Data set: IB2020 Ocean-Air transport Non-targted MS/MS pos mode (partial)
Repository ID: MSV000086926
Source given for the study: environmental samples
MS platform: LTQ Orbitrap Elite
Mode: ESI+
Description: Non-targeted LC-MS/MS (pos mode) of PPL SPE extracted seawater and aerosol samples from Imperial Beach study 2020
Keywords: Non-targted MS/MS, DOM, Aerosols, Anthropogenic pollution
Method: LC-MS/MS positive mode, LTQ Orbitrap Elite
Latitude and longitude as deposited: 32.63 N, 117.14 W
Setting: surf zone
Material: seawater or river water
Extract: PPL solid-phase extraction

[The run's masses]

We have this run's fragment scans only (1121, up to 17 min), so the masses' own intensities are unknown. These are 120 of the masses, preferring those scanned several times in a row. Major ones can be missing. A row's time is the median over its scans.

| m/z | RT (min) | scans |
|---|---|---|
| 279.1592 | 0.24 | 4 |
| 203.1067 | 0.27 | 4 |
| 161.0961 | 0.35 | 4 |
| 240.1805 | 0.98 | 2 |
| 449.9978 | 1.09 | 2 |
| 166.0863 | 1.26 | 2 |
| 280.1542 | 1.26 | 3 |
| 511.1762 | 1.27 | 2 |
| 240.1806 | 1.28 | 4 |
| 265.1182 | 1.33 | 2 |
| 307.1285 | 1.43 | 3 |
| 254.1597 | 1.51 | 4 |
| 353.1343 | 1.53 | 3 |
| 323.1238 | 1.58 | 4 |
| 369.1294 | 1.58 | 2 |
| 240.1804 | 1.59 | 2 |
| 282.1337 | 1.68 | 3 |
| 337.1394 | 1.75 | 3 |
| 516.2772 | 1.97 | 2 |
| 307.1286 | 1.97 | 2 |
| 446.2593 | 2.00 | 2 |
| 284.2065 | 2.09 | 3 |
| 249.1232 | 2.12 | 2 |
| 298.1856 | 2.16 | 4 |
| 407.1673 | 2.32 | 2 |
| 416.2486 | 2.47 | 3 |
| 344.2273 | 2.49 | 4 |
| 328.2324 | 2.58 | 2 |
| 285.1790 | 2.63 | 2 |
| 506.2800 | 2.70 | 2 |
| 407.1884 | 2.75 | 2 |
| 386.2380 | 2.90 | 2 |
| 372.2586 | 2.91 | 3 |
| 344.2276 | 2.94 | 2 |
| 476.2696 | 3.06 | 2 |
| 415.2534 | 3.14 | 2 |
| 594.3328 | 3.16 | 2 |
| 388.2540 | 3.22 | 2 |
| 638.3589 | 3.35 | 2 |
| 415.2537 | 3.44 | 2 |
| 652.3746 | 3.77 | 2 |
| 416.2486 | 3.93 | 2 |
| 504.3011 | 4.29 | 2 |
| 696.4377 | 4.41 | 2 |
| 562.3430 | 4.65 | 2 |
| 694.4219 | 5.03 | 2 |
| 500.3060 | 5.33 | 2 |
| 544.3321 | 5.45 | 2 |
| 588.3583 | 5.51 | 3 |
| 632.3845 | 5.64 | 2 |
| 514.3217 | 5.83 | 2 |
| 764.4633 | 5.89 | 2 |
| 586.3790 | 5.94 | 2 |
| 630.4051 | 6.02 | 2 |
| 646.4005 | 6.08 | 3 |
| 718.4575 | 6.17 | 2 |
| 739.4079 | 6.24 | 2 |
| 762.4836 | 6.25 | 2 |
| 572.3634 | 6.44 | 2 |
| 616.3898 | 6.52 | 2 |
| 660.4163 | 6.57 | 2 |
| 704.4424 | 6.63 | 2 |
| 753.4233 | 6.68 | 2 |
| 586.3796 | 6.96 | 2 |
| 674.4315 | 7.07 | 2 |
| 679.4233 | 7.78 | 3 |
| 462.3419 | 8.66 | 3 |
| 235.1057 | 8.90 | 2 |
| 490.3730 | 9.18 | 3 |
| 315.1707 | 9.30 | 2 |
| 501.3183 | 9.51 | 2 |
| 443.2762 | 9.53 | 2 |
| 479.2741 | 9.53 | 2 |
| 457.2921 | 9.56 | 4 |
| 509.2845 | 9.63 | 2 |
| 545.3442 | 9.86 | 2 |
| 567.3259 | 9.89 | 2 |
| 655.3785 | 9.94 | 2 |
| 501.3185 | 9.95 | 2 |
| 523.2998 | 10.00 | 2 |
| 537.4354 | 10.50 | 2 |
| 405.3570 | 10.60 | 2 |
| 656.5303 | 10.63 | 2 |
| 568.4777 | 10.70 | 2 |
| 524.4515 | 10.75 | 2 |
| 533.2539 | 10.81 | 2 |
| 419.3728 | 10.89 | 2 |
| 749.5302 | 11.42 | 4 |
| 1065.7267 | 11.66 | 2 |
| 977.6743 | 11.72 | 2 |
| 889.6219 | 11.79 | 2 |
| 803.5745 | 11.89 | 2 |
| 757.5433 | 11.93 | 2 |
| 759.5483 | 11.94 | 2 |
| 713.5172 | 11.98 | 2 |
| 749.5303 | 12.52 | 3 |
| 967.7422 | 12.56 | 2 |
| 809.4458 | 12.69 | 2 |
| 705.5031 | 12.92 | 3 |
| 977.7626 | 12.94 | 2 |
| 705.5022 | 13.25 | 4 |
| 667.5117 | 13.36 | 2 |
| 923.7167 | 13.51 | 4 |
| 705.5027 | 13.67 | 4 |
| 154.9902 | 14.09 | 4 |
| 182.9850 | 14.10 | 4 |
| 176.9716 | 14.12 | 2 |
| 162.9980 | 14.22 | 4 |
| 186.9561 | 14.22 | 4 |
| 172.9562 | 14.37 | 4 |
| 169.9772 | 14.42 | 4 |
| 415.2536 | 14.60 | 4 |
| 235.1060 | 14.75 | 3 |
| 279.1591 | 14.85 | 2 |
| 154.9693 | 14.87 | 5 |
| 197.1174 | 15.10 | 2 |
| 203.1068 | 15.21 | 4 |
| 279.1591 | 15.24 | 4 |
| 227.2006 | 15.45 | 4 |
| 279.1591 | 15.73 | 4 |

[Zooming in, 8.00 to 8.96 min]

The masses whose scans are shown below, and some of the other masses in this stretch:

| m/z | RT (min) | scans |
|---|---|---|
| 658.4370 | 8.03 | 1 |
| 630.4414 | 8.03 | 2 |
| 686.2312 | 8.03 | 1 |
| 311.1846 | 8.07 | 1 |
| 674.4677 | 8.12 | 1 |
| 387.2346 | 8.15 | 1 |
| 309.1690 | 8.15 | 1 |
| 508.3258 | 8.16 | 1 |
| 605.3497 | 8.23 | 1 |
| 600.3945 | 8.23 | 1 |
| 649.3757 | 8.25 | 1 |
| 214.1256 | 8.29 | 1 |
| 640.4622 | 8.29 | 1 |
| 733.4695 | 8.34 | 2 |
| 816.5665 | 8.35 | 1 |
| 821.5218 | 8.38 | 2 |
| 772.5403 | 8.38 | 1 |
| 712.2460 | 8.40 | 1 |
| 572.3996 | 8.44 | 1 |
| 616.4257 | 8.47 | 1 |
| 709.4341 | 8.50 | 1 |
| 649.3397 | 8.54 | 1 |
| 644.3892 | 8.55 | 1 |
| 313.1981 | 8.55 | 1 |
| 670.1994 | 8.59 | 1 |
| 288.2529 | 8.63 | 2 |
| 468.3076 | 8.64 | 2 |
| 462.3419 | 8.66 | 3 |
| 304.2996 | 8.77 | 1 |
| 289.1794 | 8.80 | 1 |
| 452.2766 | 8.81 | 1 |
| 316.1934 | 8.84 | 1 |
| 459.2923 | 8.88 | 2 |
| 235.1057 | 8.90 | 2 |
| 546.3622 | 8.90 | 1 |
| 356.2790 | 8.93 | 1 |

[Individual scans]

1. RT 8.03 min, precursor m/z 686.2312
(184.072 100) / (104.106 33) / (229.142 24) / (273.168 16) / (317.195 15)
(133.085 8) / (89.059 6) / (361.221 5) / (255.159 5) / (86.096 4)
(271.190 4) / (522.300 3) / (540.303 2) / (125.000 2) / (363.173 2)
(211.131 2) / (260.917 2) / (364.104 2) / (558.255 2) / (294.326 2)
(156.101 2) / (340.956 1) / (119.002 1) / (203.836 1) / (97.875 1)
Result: Low-mass fragments fit 104.106 C5H14NO+, 89.059 C4H9O2+.

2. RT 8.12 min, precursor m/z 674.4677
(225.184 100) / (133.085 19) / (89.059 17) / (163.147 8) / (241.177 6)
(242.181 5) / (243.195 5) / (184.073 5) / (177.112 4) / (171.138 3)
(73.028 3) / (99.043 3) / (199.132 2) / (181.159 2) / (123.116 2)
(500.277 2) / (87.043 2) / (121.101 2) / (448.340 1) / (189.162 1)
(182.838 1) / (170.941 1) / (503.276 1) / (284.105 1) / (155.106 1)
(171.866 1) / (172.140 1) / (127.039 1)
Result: Likely formula C32H64O13 ([M+NH4]+, ion C32H68NO13+). Likely class: Fatty Acyls.
Assigned peaks: 243.195 = C14H27O3+; 225.184 = C14H25O2+; 177.112 = C8H17O4+; 163.147 = C12H19+; 89.059 = C4H9O2+
Ranked candidates for C32H64O13 [M+NH4]+: O=C(CCCCCCCCCCCO)OCCOCCOCCOCCOCCOCCOCCOCCOCCOCCO (in silico): 0.12; O=C(O)CCCCCCCCCCCOCCOCCOCCOCCOCCOCCOCCOCCOCCOCCO (in silico): 0.03; none of these: 0.85

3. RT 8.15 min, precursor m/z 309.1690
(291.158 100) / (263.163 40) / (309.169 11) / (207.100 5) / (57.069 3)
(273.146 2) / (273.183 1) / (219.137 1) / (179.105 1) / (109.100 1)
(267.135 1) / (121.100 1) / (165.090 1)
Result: Likely formula C17H24O5 ([M+H]+, ion C17H25O5+).
Assigned peaks: 309.169 = C17H25O5+ precursor; 291.158 = C17H23O4+ loss of H2O; 263.163 = C16H23O3+ loss of CH2O2; 207.100 = C12H15O3+

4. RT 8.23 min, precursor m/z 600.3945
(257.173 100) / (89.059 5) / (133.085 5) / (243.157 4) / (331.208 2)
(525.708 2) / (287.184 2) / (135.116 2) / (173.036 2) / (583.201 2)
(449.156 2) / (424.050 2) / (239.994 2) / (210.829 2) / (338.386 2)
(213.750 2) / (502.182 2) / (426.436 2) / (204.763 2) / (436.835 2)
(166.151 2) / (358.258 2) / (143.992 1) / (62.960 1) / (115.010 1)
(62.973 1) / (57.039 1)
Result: Candidate ion formulas, none certain: C28H58NO12+, score 0.35.

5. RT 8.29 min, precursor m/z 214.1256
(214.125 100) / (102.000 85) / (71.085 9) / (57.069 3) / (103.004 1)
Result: Octhilinone, CCCCCCCCn1sccc1=O; C11H19NOS, [M+H]+. No standard was run.
Assigned peaks: 214.125 = C11H20NOS+ precursor; 102.000 = C3H4NOS+; 71.085 = C5H11+ from *CCCCC
Ranked candidates for C11H19NOS [M+H]+: Octhilinone, CCCCCCCCn1sccc1=O: 0.97; none of these: 0.03

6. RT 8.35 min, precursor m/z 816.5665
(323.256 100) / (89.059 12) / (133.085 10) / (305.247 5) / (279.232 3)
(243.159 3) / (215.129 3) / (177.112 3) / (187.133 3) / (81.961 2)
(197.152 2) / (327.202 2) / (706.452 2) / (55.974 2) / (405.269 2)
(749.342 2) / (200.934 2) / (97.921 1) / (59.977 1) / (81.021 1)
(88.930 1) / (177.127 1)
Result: Ion formula probably C40H82NO15+. This spectrum alone may not be enough to confirm it.
Assigned peaks: 323.256 = C20H35O3+; 89.059 = C4H9O2+
Ranked candidates for C40H78O15 [M+NH4]+: CCCCCCCC(=O)OCCOCCOCCOCCOCCOCCOCCOCCOCCOCCOCCOCCOC(=O)CCCCCCC: 0.27; CCCCCCCCCC(=O)OCCOCCOCCOCCOCCOCCOCCOCCOCCOCCOCCOCCOC(=O)CCCCC: 0.07; CCCCC(CC)C(=O)OCCOCCOCCOCCOCCOCCOCCOCCOCCOCCOCCOCCOC(=O)C(CC)CCCC: 0.07; CCCCCCCC(=O)OCCOCCOCCOCCOCCOCCOCCOCCOCCOCCOCCOCCOC(=O)C(CC)CCCC: 0.06; none of these: 0.53

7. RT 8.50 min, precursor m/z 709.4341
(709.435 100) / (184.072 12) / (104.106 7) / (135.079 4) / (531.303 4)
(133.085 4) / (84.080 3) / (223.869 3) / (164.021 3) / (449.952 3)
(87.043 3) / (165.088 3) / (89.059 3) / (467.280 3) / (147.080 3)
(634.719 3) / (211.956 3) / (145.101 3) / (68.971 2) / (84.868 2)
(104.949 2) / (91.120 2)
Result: Low-mass fragments fit 145.101 C11H13+, 135.079 C9H11O+, 104.106 C5H14NO+, 89.059 C4H9O2+, 84.080 C5H10N+.

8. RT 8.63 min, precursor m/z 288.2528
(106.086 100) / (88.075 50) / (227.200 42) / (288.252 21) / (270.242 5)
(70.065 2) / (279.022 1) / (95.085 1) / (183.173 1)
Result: [M+H]+ of Lauryl diethanolamide (C16H33NO3); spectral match. CCCCCCCCCCCC(=O)N(CCO)CCO Chain, branch and double-bond positions are not determined. Belongs to Lipids and lipid-like molecules > Fatty Acyls.
Assigned peaks: 288.252 = C16H34NO3+ precursor; 270.242 = C16H32NO2+ loss of H2O; 227.200 = C14H27O2+ loss of C2H7NO; 106.086 = C4H12NO2+; 88.075 = C4H10NO+; 70.065 = C4H8N+

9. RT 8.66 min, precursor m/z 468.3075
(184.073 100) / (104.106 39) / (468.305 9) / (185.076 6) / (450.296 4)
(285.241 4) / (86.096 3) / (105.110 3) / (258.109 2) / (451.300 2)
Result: Level 3: LPC 14:0 | C22H46NO7P | [M+H]+.
Assigned peaks: 468.305 = C22H47NO7P+ precursor; 450.296 = C22H45NO6P+ loss of H2O; 184.073 = C5H15NO4P+; 104.106 = C5H14NO+

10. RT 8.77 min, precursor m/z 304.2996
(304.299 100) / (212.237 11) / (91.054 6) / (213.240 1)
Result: Benzododecinium, CCCCCCCCCCCC[N+](C)(C)Cc1ccccc1 or a close isomer (C21H38N, [M]+). Likely class: Benzene and substituted derivatives.
Assigned peaks: 304.299 = C21H38N+ precursor; 212.237 = C14H30N+ loss of C7H8; 91.054 = C7H7+

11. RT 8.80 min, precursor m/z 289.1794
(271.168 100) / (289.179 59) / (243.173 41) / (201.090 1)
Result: Likely formula C18H24O3 ([M+H]+, ion C18H25O3+).
Assigned peaks: 289.179 = C18H25O3+ precursor; 271.168 = C18H23O2+ loss of H2O; 243.173 = C17H23O+ loss of CH2O2

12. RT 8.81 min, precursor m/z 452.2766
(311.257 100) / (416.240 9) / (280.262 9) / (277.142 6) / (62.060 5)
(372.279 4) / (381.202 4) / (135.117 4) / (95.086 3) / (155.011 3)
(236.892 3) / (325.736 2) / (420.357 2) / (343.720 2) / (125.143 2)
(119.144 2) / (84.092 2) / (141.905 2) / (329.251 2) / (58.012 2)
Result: Lipid: LPE 16:1 (C21H42NO7P, [M+H]+). Double-bond position and branching are not determined.
Assigned peaks: 311.257 = C19H35O3+; 280.262 = C18H34NO+; 62.060 = C2H8NO+

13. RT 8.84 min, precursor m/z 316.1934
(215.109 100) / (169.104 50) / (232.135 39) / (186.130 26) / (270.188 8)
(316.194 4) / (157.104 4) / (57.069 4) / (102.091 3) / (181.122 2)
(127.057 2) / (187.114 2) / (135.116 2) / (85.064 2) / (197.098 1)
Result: Likely formula C16H29NO3S ([M+H]+, ion C16H30NO3S+).
Assigned peaks: 316.194 = C16H30NO3S+ precursor; 270.188 = C15H28NOS+ loss of CH2O2; 232.135 = C11H22NO2S+ loss of C5H8O; 215.109 = C11H19O2S+; 186.130 = C10H20NS+; 169.104 = C10H17S+; 157.104 = C9H17S+

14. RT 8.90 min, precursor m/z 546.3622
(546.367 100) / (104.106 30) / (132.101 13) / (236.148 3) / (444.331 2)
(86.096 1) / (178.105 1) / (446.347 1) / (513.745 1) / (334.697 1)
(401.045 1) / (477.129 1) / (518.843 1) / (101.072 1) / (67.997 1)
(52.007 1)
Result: Candidate ion formulas, none certain: C28H52NO9+, score 0.62. Under C28H52NO9+: peaks explained: 444.331 C24H46NO6+, 236.148 C10H22NO5+, 132.101 C6H14NO2+, 104.106 C5H14NO+, 86.096 C5H12N+.

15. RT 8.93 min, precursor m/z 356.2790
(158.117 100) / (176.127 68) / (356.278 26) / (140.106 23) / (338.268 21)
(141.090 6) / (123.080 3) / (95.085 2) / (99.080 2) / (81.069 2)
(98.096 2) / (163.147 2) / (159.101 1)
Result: Ion formula C20H38NO4+; adduct and structure open.
Assigned peaks: 356.278 = C20H38NO4+ precursor; 338.268 = C20H36NO3+ loss of H2O; 176.127 = C8H18NO3+; 158.117 = C8H16NO2+; 141.090 = C8H13O2+; 140.106 = C8H14NO+

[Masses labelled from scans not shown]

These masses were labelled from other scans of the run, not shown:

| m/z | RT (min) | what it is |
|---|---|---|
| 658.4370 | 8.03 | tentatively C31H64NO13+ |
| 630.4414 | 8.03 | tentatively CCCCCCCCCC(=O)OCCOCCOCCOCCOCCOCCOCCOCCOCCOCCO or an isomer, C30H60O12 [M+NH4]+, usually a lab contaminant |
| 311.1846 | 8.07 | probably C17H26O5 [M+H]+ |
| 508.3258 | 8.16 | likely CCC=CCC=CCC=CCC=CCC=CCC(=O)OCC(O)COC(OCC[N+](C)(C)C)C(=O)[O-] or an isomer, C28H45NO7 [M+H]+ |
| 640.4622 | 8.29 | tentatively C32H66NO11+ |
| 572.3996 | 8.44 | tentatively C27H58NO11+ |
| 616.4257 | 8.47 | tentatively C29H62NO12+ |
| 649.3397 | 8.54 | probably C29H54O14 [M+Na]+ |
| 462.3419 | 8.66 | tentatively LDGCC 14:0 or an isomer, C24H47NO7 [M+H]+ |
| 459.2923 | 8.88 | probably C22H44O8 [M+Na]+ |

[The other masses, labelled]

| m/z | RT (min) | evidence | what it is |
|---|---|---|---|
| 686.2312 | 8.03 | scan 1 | unknown |
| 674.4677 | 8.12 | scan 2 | probably C32H64O13 [M+NH4]+ |
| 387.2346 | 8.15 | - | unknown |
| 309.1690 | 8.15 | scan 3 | probably C17H24O5 [M+H]+ |
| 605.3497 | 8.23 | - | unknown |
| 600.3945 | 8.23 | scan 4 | unknown |
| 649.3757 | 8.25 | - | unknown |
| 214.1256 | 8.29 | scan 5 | Octhilinone, C11H19NOS [M+H]+, usually a lab contaminant |
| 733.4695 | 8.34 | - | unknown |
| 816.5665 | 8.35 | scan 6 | tentatively C40H82NO15+ |
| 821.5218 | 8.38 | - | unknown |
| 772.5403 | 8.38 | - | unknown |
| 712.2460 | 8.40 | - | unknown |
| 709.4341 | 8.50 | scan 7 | unknown |
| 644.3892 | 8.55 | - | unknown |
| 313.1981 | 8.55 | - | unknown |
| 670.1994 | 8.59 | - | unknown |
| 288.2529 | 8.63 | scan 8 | putatively Lauryl diethanolamide or an isomer, C16H33NO3 [M+H]+, usually a lab contaminant |
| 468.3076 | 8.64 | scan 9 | LPC 14:0, C22H46NO7P [M+H]+ |
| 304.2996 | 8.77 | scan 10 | Benzododecinium or an isomer, C21H38N [M]+, usually a lab contaminant |
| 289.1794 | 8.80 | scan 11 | probably C18H24O3 [M+H]+ |
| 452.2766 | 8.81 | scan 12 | LPE 16:1, C21H42NO7P [M+H]+ |
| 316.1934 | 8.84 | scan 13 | probably C16H29NO3S [M+H]+ |
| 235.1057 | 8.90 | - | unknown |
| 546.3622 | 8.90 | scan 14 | unknown |
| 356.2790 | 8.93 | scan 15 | C20H38NO4+ |